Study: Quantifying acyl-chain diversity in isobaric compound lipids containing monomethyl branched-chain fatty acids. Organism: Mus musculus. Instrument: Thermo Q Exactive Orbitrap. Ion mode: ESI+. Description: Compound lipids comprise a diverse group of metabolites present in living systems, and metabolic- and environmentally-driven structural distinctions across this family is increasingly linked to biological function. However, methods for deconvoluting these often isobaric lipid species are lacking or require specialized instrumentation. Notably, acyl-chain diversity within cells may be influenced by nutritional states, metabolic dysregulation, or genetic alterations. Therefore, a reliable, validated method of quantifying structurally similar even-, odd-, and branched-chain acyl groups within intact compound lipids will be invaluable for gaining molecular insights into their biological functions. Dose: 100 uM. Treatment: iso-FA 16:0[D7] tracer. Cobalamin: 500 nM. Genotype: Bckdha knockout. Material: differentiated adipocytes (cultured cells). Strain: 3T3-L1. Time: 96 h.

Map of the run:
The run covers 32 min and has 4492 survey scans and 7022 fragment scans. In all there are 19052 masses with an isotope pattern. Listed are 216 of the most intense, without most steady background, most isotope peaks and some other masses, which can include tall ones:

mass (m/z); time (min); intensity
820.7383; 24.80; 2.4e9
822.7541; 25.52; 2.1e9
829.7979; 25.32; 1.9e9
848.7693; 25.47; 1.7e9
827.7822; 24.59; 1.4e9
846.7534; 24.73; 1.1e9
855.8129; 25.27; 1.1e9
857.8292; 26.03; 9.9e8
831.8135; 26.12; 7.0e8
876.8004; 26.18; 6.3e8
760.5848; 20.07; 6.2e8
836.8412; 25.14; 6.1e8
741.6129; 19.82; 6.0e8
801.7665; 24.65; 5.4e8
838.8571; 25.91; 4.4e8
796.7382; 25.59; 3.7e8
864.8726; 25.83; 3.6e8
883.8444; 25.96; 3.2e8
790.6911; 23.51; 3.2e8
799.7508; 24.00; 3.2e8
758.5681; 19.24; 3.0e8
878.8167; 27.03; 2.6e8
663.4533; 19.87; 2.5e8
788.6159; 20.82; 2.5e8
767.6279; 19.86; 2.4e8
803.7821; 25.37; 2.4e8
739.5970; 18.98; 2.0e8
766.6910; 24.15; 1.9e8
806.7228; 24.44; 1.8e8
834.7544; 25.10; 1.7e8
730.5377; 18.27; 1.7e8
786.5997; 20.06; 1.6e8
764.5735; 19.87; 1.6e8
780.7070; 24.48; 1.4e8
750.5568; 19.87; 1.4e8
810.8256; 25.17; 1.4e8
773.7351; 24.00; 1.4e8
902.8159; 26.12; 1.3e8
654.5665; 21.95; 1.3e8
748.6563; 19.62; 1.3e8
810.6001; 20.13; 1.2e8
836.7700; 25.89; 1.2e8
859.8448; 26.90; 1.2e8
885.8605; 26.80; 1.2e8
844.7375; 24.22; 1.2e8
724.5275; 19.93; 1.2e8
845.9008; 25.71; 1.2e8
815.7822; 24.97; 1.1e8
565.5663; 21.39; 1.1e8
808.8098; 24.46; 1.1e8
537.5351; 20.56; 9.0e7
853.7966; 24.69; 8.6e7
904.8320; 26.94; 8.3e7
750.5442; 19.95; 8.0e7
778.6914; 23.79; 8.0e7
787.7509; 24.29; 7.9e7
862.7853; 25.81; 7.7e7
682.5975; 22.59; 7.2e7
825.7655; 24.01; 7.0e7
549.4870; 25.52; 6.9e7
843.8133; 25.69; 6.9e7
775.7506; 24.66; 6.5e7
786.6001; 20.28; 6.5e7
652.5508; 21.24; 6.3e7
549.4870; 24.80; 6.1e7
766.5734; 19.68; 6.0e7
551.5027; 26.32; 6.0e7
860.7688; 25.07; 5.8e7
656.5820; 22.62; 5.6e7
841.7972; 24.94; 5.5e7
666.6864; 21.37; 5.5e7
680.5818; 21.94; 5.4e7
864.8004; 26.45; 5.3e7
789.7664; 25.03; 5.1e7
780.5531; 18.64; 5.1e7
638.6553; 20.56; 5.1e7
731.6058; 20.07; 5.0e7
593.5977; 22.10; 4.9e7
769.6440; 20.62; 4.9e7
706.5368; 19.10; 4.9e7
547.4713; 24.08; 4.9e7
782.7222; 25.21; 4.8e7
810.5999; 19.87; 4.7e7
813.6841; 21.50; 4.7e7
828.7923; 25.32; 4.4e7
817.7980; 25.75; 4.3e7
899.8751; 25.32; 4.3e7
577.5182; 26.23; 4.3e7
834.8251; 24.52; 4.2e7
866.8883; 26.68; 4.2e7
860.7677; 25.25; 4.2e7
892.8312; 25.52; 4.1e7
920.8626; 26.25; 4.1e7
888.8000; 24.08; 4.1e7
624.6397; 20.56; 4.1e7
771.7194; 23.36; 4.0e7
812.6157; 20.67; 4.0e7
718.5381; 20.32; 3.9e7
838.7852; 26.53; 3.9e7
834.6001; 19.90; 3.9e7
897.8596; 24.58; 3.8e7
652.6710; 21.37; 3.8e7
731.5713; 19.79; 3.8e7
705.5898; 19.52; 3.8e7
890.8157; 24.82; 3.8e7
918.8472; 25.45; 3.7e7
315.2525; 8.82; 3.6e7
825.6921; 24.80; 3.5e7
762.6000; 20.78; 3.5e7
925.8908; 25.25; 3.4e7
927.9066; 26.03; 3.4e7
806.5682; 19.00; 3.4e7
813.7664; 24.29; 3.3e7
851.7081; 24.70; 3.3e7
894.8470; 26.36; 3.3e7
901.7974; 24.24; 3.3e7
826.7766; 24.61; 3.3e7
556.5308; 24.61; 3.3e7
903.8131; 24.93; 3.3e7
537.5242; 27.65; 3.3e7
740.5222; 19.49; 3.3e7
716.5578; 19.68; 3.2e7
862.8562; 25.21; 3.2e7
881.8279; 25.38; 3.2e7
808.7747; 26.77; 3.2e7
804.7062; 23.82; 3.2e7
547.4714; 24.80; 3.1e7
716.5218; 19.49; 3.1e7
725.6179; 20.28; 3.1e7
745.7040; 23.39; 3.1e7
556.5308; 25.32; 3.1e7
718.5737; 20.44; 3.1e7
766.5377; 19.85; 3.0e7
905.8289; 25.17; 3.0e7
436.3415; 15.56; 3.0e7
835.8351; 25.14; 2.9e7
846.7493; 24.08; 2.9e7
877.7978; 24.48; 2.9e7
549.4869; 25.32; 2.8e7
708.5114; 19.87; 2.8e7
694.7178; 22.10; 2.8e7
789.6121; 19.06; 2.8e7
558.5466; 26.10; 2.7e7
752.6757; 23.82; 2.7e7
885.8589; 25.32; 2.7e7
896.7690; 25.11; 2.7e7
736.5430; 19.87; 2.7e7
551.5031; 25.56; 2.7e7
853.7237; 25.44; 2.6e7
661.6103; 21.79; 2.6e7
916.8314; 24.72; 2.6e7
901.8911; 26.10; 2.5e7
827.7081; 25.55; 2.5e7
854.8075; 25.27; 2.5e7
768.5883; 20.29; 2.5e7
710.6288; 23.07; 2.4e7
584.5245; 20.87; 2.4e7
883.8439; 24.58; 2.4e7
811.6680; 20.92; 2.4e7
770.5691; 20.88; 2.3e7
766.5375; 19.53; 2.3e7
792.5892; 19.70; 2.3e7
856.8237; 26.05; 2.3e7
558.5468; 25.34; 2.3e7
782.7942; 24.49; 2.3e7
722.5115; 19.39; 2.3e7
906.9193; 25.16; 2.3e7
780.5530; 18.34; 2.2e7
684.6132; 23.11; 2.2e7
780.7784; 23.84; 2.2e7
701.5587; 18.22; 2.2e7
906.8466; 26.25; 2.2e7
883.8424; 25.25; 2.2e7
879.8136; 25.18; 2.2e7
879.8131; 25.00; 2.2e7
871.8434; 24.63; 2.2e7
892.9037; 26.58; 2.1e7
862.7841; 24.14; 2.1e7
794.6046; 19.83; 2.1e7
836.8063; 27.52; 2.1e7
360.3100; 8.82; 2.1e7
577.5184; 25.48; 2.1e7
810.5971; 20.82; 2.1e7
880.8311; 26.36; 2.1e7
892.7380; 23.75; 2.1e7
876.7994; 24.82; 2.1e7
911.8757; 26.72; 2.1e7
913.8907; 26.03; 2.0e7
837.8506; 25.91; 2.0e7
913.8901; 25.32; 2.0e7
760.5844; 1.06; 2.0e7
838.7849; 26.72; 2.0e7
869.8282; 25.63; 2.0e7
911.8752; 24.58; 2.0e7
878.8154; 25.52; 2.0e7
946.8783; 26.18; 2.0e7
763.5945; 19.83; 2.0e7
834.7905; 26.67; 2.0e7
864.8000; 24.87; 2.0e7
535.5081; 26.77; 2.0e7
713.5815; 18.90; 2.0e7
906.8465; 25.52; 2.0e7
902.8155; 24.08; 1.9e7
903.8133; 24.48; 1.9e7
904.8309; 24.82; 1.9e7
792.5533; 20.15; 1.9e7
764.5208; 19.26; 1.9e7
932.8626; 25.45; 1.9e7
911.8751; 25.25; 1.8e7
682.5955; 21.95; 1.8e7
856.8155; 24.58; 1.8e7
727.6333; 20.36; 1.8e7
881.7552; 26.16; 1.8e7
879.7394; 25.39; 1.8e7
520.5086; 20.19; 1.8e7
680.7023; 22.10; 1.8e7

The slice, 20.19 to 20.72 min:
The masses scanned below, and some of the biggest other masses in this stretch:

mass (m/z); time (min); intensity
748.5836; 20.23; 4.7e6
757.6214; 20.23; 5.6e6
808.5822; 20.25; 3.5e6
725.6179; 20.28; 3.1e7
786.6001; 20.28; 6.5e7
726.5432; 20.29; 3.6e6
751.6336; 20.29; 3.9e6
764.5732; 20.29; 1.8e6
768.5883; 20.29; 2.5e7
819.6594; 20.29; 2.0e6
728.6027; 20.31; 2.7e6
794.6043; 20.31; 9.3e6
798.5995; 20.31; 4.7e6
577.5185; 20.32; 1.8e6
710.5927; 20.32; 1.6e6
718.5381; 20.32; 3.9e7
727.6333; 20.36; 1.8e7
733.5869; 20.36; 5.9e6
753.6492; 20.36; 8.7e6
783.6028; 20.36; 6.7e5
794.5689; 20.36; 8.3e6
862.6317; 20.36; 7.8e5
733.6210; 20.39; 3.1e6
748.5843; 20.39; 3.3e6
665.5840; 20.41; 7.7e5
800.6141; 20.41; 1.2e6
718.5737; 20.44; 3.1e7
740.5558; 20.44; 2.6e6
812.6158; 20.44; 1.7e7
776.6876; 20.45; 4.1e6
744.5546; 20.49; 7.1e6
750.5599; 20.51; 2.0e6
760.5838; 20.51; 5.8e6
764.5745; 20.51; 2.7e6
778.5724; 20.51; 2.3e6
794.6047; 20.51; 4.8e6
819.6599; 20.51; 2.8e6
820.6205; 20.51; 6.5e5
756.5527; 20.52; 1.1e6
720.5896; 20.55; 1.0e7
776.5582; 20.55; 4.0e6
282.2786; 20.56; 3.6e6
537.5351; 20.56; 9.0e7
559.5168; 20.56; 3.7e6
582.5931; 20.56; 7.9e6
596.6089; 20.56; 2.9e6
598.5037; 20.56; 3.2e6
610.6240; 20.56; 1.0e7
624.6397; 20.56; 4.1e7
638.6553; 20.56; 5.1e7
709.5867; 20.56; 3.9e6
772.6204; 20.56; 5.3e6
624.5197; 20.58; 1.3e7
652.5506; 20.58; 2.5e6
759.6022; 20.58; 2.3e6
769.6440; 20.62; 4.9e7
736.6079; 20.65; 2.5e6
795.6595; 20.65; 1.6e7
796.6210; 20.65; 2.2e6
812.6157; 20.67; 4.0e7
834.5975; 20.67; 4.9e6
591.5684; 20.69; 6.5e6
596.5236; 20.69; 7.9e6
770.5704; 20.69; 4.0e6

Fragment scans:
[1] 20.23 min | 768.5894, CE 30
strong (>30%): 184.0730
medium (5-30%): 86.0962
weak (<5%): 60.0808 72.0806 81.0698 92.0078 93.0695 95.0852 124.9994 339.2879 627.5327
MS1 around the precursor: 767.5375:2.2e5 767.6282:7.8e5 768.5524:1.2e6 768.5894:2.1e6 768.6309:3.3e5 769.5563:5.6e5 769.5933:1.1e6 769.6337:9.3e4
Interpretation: [M+H]+ of PC O-36:4, C44H82NO7P (rule-based lipid annotation).
Peak formulas, by exact mass: 184.0730 = C5H15NO4P+; 86.0962 = C5H12N+

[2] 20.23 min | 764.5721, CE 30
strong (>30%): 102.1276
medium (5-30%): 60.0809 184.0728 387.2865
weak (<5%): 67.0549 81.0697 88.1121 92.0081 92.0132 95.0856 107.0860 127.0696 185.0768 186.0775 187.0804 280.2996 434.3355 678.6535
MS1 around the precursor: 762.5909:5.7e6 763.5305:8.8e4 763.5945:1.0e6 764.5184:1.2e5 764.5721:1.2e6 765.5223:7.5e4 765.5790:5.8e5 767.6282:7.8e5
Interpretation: By mass alone: 102.1276 C6H16N+, 60.0809 C3H10N+.

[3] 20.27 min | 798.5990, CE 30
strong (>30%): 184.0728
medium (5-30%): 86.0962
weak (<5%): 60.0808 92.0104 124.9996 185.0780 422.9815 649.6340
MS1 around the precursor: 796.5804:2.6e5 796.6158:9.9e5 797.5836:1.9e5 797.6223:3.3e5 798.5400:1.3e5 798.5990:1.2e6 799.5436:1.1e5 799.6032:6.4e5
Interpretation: Ion formula probably C45H85NO8P+. (p = 0.89). Likely class: Glycerophospholipids.
Peak formulas, by exact mass: 184.0728 = C5H15NO4P+; 86.0962 = C5H12N+

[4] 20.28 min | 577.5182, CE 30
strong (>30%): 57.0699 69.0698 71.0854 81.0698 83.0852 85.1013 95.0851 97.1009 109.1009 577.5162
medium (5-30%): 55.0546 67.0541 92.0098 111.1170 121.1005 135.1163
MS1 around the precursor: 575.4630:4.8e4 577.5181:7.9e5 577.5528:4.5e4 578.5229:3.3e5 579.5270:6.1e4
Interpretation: Ion formula C37H69O4+; adduct and structure open. (p = 1.00).
Peak formulas, by exact mass: 577.5162 = precursor; 135.1163 = C10H15+; 121.1005 = C9H13+; 111.1170 = C8H15+; 109.1009 = C8H13+; 97.1009 = C7H13+; 95.0851 = C7H11+; 85.1013 = C6H13+; 83.0852 = C6H11+; 81.0698 = C6H9+; 71.0854 = C5H11+; 69.0698 = C5H9+; 67.0541 = C5H7+; 57.0699 = C4H9+; 55.0546 = C4H7+

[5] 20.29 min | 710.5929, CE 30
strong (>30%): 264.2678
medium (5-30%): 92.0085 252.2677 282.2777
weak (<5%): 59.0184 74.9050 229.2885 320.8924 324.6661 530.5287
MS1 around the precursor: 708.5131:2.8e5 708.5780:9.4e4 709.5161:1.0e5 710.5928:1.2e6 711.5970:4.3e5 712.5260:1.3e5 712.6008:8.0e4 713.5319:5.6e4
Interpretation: Likely formula C42H81NO8 ([M+H-H2O]+, ion C42H80NO7+). (p = 0.97).
Peak formulas, by exact mass: 282.2777 = C18H36NO+; 264.2678 = C18H34N+; 252.2677 = C17H34N+

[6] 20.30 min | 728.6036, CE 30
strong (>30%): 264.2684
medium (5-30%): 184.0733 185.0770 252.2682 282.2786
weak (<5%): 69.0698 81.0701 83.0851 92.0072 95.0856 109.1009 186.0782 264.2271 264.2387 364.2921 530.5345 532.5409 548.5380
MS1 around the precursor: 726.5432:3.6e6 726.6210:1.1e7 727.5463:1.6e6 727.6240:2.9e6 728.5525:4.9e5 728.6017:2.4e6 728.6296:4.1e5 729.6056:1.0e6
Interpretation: The fragments point to hexosylceramide: HexCer 18:1;O2/18:0, C42H81NO8, [M+H]+.
Peak formulas, by exact mass: 282.2786 = C18H36NO+; 264.2684 = C18H34N+; 252.2682 = C17H34N+

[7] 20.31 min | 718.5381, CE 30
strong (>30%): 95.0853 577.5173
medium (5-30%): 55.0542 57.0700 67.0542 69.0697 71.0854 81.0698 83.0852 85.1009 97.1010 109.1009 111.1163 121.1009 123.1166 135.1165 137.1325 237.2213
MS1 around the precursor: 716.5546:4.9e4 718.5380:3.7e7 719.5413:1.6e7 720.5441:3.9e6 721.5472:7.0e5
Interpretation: Ion formula C39H77NO8P+; adduct and structure open. (p = 1.00). Likely class: Glycerophospholipids.
Peak formulas, by exact mass: 577.5173 = C37H69O4+; 237.2213 = C16H29O+; 137.1325 = C10H17+; 135.1165 = C10H15+; 123.1166 = C9H15+; 121.1009 = C9H13+; 111.1163 = C8H15+; 109.1009 = C8H13+; 97.1010 = C7H13+; 95.0853 = C7H11+; 85.1009 = C6H13+; 83.0852 = C6H11+; 81.0698 = C6H9+; 71.0854 = C5H11+; 69.0697 = C5H9+; 67.0542 = C5H7+; 57.0700 = C4H9+; 55.0542 = C4H7+

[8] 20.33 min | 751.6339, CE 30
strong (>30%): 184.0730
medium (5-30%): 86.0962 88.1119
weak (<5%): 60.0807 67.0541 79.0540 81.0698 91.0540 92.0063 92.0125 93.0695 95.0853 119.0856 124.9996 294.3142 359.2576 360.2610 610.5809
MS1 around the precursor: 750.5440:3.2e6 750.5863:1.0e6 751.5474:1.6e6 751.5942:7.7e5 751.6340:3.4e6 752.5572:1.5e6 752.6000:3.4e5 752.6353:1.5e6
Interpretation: By mass alone: 88.1119 C5H14N+, 86.0962 C5H12N+.

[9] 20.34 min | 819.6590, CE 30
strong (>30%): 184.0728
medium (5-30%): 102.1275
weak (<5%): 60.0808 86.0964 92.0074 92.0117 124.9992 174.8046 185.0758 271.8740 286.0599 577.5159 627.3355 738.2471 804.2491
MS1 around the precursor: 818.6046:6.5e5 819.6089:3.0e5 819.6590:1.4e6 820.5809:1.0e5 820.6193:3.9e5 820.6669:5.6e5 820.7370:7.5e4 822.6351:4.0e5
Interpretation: Likely formula C45H88NO8P ([M+NH4]+, ion C45H92N2O8P+). (p = 0.71).
Peak formulas, by exact mass: 577.5159 = C37H69O4+; 184.0728 = C5H15NO4P+; 102.1275 = C6H16N+; 86.0964 = C5H12N+

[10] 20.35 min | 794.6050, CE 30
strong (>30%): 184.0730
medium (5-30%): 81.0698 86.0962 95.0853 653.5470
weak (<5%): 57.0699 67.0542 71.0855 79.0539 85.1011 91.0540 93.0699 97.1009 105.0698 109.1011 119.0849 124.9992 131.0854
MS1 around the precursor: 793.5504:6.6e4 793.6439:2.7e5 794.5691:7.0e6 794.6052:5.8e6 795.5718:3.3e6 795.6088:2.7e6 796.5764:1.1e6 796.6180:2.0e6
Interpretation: [M+H]+ of PC O-38:5, C46H84NO7P. (p = 0.93).
Peak formulas, by exact mass: 184.0730 = C5H15NO4P+; 95.0853 = C7H11+; 91.0540 = C7H7+; 86.0962 = C5H12N+; 81.0698 = C6H9+; 71.0855 = C5H11+; 57.0699 = C4H9+

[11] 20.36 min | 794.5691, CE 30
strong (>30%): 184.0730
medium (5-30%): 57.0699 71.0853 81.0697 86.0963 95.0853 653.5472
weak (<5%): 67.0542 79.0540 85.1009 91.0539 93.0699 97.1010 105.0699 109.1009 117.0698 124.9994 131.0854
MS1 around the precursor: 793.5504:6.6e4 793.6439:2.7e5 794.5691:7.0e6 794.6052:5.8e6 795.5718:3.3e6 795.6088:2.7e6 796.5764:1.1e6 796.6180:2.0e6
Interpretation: Ion formula C45H81NO8P+; adduct and structure open. (p = 0.95).
Peak formulas, by exact mass: 184.0730 = C5H15NO4P+; 131.0854 = C10H11+; 95.0853 = C7H11+; 91.0539 = C7H7+; 86.0963 = C5H12N+; 85.1009 = C6H13+; 81.0697 = C6H9+; 71.0853 = C5H11+; 67.0542 = C5H7+; 57.0699 = C4H9+

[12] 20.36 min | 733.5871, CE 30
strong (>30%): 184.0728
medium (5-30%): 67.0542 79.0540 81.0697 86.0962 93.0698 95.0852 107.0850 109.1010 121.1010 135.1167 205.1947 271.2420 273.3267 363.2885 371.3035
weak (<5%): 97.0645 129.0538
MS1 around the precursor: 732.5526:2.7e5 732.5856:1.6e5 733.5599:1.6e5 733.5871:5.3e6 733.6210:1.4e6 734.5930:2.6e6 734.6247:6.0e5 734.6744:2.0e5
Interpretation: By mass alone: 135.1167 C10H15+, 121.1010 C9H13+, 109.1010 C8H13+, 107.0850 C8H11+, 95.0852 C7H11+, 93.0698 C7H9+, 86.0962 C5H12N+, 81.0697 C6H9+, 79.0540 C6H7+, 67.0542 C5H7+. Tentative formulas, best first: C47H77N2O4+, score 0.18.

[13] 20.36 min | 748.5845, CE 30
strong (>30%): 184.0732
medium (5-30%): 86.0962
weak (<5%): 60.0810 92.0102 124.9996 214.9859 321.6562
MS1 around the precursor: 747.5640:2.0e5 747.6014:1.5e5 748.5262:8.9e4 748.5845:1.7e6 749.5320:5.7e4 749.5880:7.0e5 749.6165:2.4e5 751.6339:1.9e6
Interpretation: Lipid: PC 33:0 (C41H82NO8P, [M+H]+).
Peak formulas, by exact mass: 184.0732 = C5H15NO4P+; 86.0962 = C5H12N+

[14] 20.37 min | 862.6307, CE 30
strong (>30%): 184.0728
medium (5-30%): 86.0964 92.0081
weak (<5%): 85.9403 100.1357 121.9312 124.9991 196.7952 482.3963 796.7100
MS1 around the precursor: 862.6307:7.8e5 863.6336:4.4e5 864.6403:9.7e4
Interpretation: [M+H]+ of PC 42:6, C50H88NO8P (rule-based lipid annotation).
Peak formulas, by exact mass: 184.0728 = C5H15NO4P+; 86.0964 = C5H12N+

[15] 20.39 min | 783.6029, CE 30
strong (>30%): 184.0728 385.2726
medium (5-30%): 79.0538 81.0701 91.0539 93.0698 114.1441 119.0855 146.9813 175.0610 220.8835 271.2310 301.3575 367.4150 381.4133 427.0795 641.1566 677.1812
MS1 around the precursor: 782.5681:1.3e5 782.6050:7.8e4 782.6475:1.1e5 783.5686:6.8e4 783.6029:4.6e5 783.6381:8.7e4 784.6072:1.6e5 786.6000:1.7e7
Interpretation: By mass alone: 119.0855 C9H11+, 93.0698 C7H9+, 91.0539 C7H7+, 81.0701 C6H9+, 79.0538 C6H7+.

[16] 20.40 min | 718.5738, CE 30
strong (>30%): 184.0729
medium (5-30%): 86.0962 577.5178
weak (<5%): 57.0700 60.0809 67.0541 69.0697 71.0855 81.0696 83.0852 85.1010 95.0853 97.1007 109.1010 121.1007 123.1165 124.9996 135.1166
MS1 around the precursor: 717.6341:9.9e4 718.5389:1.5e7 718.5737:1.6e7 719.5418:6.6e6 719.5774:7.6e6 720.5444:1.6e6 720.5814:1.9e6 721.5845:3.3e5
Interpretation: Lipid: PC O-32:1 (C40H80NO7P, [M+H]+).
Peak formulas, by exact mass: 577.5178 = C37H69O4+; 184.0729 = C5H15NO4P+; 86.0962 = C5H12N+

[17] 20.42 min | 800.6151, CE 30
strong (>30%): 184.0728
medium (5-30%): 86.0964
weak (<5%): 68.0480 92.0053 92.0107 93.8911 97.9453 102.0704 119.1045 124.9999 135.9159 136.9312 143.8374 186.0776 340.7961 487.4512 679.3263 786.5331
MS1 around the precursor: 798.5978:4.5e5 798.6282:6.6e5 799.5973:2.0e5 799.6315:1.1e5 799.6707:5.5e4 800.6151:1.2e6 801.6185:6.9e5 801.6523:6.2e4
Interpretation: Ion formula C45H87NO8P+; adduct and structure open. (p = 1.00).
Peak formulas, by exact mass: 184.0728 = C5H15NO4P+; 86.0964 = C5H12N+

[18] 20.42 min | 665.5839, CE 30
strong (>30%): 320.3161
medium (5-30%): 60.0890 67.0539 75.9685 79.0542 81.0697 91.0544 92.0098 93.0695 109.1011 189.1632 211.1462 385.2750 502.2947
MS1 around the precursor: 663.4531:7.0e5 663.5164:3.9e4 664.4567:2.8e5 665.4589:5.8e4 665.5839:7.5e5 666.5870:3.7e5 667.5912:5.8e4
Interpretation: By mass alone: 109.1011 C8H13+, 93.0695 C7H9+, 91.0544 C7H7+, 81.0697 C6H9+, 79.0542 C6H7+, 67.0539 C5H7+.

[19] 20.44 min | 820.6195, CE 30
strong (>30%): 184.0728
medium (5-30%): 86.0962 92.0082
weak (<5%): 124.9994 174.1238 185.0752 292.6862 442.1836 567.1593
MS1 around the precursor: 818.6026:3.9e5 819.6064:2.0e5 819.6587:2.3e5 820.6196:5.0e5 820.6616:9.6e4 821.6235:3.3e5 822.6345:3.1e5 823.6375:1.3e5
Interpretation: Lipid: PC O-40:6 (C48H86NO7P, [M+H]+).
Peak formulas, by exact mass: 184.0728 = C5H15NO4P+; 124.9994 = C2H6O4P+; 86.0962 = C5H12N+

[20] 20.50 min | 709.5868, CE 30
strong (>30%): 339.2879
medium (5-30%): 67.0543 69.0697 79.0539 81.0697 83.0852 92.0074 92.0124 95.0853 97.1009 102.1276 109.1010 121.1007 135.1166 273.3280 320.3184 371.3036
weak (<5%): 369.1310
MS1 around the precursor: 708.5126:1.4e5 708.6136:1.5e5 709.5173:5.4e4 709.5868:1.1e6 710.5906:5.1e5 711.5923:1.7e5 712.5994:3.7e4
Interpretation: Tentative formulas, best first: C45H77N2O4+, score 0.75. If C45H77N2O4+: assigned ions: 371.3036 C24H39N2O+, 339.2879 C21H39O3+, 135.1166 C10H15+, 121.1007 C9H13+, 109.1010 C8H13+, 102.1276 C6H16N+, 97.1009 C7H13+, 95.0853 C7H11+, 83.0852 C6H11+, 81.0697 C6H9+, 79.0539 C6H7+, 69.0697 C5H9+, 67.0543 C5H7+.

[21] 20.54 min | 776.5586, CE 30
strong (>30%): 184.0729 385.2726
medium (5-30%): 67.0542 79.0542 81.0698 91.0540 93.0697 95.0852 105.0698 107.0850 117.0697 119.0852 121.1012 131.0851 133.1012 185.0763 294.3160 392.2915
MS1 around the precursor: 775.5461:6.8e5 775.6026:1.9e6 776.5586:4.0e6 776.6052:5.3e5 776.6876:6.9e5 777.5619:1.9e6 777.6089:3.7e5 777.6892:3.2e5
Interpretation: Ion formula C45H79NO7P+; adduct and structure open. (p = 1.00). Likely class: Glycerophospholipids.
Peak formulas, by exact mass: 392.2915 = C20H43NO4P+; 385.2726 = C25H37O3+; 184.0729 = C5H15NO4P+; 133.1012 = C10H13+; 131.0851 = C10H11+; 121.1012 = C9H13+; 119.0852 = C9H11+; 117.0697 = C9H9+; 107.0850 = C8H11+; 105.0698 = C8H9+; 95.0852 = C7H11+; 93.0697 = C7H9+; 91.0540 = C7H7+; 81.0698 = C6H9+; 79.0542 = C6H7+; 67.0542 = C5H7+

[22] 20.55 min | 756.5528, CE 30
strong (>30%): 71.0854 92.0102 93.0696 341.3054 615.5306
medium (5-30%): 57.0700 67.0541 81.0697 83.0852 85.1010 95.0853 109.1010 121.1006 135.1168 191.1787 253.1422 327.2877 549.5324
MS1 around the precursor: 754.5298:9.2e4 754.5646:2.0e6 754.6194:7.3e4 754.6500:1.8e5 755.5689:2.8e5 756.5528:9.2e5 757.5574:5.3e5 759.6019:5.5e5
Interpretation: [M+H]+ of PE 37:3, C42H78NO8P (rule-based lipid annotation).
Peak formulas, by exact mass: 341.3054 = C21H41O3+; 327.2877 = C20H39O3+; 253.1422 = C14H21O4+; 191.1787 = C14H23+; 135.1168 = C10H15+; 121.1006 = C9H13+; 109.1010 = C8H13+; 95.0853 = C7H11+; 93.0696 = C7H9+; 85.1010 = C6H13+; 83.0852 = C6H11+; 81.0697 = C6H9+; 71.0854 = C5H11+; 67.0541 = C5H7+; 57.0700 = C4H9+

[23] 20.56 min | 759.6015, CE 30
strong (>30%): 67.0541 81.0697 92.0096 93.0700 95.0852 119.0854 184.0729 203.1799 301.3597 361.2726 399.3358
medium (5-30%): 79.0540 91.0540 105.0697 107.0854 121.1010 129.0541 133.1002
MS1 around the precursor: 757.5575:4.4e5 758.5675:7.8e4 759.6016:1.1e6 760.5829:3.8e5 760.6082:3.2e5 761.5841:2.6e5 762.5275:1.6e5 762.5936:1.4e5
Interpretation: Ion formula probably C42H84N2O7P+. This ion alone may not settle the call. (p = 0.61).
Peak formulas, by exact mass: 399.3358 = C26H43N2O+; 361.2726 = C23H37O3+; 203.1799 = C15H23+; 184.0729 = C5H15NO4P+; 133.1002 = C10H13+; 129.0541 = C6H9O3+; 121.1010 = C9H13+; 119.0854 = C9H11+; 107.0854 = C8H11+; 105.0697 = C8H9+; 95.0852 = C7H11+; 93.0700 = C7H9+; 91.0540 = C7H7+; 81.0697 = C6H9+; 79.0540 = C6H7+; 67.0541 = C5H7+

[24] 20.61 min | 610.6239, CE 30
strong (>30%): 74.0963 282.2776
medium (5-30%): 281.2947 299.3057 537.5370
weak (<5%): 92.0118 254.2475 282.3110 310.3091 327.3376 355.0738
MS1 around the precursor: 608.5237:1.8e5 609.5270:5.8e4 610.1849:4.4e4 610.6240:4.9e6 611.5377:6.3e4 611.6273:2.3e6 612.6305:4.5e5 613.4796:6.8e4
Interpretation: Formula C38H79N3O2 ([M+H]+), rings plus double bonds: 1. No structure assigned.
Peak formulas, by exact mass: 299.3057 = C18H39N2O+; 282.2776 = C18H36NO+; 281.2947 = C18H37N2+; 74.0963 = C4H12N+

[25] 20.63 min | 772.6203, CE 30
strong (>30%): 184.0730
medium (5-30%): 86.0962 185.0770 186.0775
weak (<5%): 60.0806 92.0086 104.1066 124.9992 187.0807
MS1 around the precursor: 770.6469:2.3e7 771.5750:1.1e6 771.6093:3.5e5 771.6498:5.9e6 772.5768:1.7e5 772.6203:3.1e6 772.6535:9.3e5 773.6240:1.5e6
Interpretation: Level 3: PC O-36:2 | C44H86NO7P | [M+H]+.
Peak formulas, by exact mass: 184.0730 = C5H15NO4P+; 86.0962 = C5H12N+

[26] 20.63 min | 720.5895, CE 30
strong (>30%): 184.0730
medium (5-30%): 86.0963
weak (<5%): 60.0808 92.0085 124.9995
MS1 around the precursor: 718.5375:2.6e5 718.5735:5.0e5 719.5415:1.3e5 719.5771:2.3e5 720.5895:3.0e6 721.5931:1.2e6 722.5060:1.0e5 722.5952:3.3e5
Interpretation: ether phosphatidylcholine; PC O-32:0; C40H82NO7P; [M+H]+. Only the total of carbons and double bonds is known.
Peak formulas, by exact mass: 184.0730 = C5H15NO4P+; 86.0963 = C5H12N+

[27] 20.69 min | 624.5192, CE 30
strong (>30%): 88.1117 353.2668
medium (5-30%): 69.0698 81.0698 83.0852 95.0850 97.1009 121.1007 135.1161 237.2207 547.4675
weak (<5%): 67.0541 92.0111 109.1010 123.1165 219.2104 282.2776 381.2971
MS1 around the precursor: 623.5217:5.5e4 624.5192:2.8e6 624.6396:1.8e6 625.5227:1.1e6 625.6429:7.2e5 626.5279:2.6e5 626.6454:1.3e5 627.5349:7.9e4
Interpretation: Ion formula C37H70NO6+; adduct and structure open. (p = 0.93).
Peak formulas, by exact mass: 353.2668 = C21H37O4+; 282.2776 = C18H36NO+; 237.2207 = C16H29O+; 219.2104 = C16H27+; 135.1161 = C10H15+; 121.1007 = C9H13+; 97.1009 = C7H13+; 95.0850 = C7H11+; 83.0852 = C6H11+; 81.0698 = C6H9+; 69.0698 = C5H9+

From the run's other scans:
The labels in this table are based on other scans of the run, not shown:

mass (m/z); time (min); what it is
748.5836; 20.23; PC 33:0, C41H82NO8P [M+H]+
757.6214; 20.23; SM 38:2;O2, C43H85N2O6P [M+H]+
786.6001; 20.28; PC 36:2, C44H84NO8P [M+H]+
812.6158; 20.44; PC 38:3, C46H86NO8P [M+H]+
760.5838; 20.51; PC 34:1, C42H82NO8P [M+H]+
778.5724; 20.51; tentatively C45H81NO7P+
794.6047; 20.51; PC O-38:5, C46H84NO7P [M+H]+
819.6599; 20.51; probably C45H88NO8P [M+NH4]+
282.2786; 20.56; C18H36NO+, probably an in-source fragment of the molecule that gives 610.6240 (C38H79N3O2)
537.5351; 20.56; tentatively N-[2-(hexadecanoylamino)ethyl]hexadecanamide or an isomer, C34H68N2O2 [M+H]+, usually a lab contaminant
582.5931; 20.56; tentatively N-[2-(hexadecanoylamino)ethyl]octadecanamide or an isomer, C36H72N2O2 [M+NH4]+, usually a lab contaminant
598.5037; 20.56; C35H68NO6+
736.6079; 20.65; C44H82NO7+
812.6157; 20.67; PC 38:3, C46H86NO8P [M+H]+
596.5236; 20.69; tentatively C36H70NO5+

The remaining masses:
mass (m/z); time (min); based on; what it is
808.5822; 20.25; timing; probably [M+Na]+ of the molecule that gives 786.6001 (PC 36:2)
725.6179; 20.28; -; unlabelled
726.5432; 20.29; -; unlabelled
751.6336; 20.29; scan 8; unlabelled
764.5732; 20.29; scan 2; unlabelled
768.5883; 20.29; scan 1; PC O-36:4, C44H82NO7P [M+H]+
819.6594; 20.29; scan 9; probably C45H88NO8P [M+NH4]+
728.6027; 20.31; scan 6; HexCer 18:1;O2/18:0, C42H81NO8 [M+H]+
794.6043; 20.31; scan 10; PC O-38:5, C46H84NO7P [M+H]+
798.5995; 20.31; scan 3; tentatively C45H85NO8P+
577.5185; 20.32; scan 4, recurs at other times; C37H69O4+ (perhaps background, or a peak's tail)
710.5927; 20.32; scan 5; probably C42H81NO8 [M+H-H2O]+
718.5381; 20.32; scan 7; C39H77NO8P+
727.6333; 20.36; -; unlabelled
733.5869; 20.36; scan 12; unlabelled
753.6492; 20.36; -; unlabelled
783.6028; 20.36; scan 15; unlabelled
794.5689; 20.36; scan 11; C45H81NO8P+
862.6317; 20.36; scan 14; PC 42:6, C50H88NO8P [M+H]+
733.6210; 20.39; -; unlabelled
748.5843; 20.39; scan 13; PC 33:0, C41H82NO8P [M+H]+
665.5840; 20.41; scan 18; unlabelled
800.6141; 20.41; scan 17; C45H87NO8P+
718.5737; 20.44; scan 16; PC O-32:1, C40H80NO7P [M+H]+
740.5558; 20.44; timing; probably [M+Na]+ of the molecule that gives 718.5737 (PC O-32:1)
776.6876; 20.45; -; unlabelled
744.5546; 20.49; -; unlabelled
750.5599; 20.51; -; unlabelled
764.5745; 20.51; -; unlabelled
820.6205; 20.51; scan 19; PC O-40:6, C48H86NO7P [M+H]+
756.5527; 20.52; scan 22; PE 37:3, C42H78NO8P [M+H]+
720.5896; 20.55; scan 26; PC O-32:0, C40H82NO7P [M+H]+
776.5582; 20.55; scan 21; C45H79NO7P+
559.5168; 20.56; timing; probably [M+Na]+ of the molecule that gives 537.5351 (tentatively N-[2-(hexadecanoylamino)ethyl]hexadecanamide or an isomer), usually a lab contaminant
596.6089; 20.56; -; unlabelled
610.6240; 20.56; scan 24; probably C38H79N3O2 [M+H]+
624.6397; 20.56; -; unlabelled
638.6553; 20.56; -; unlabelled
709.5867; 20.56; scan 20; unlabelled
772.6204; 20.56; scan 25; PC O-36:2, C44H86NO7P [M+H]+
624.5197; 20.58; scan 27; C37H70NO6+
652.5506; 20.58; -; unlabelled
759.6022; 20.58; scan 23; tentatively C42H84N2O7P+
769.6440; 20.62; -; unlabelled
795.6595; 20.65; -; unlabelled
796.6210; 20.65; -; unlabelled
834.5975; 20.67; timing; probably [M+Na]+ of the molecule that gives 812.6157 (PC 38:3)
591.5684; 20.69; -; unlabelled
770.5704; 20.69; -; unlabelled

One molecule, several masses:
- At 20.28 min, 2 masses probably come from one molecule, PC 36:2 (C44H84NO8P): 786.6001 [M+H]+ and 808.5822 [M+Na]+.
- At 20.44 min, 2 masses probably come from one molecule, PC O-32:1 (C40H80NO7P): 718.5737 [M+H]+ and 740.5558 [M+Na]+.
- At 20.56 min, 2 masses probably come from one molecule, tentatively N-[2-(hexadecanoylamino)ethyl]hexadecanamide or an isomer (C34H68N2O2), usually a lab contaminant: 537.5351 [M+H]+ and 559.5168 [M+Na]+.
- At 20.56 min, 2 masses probably come from one molecule, C38H79N3O2: 610.6240 [M+H]+ and 282.2786 fragment.
- At 20.67 min, 2 masses probably come from one molecule, PC 38:3 (C46H86NO8P): 812.6157 [M+H]+ and 834.5975 [M+Na]+.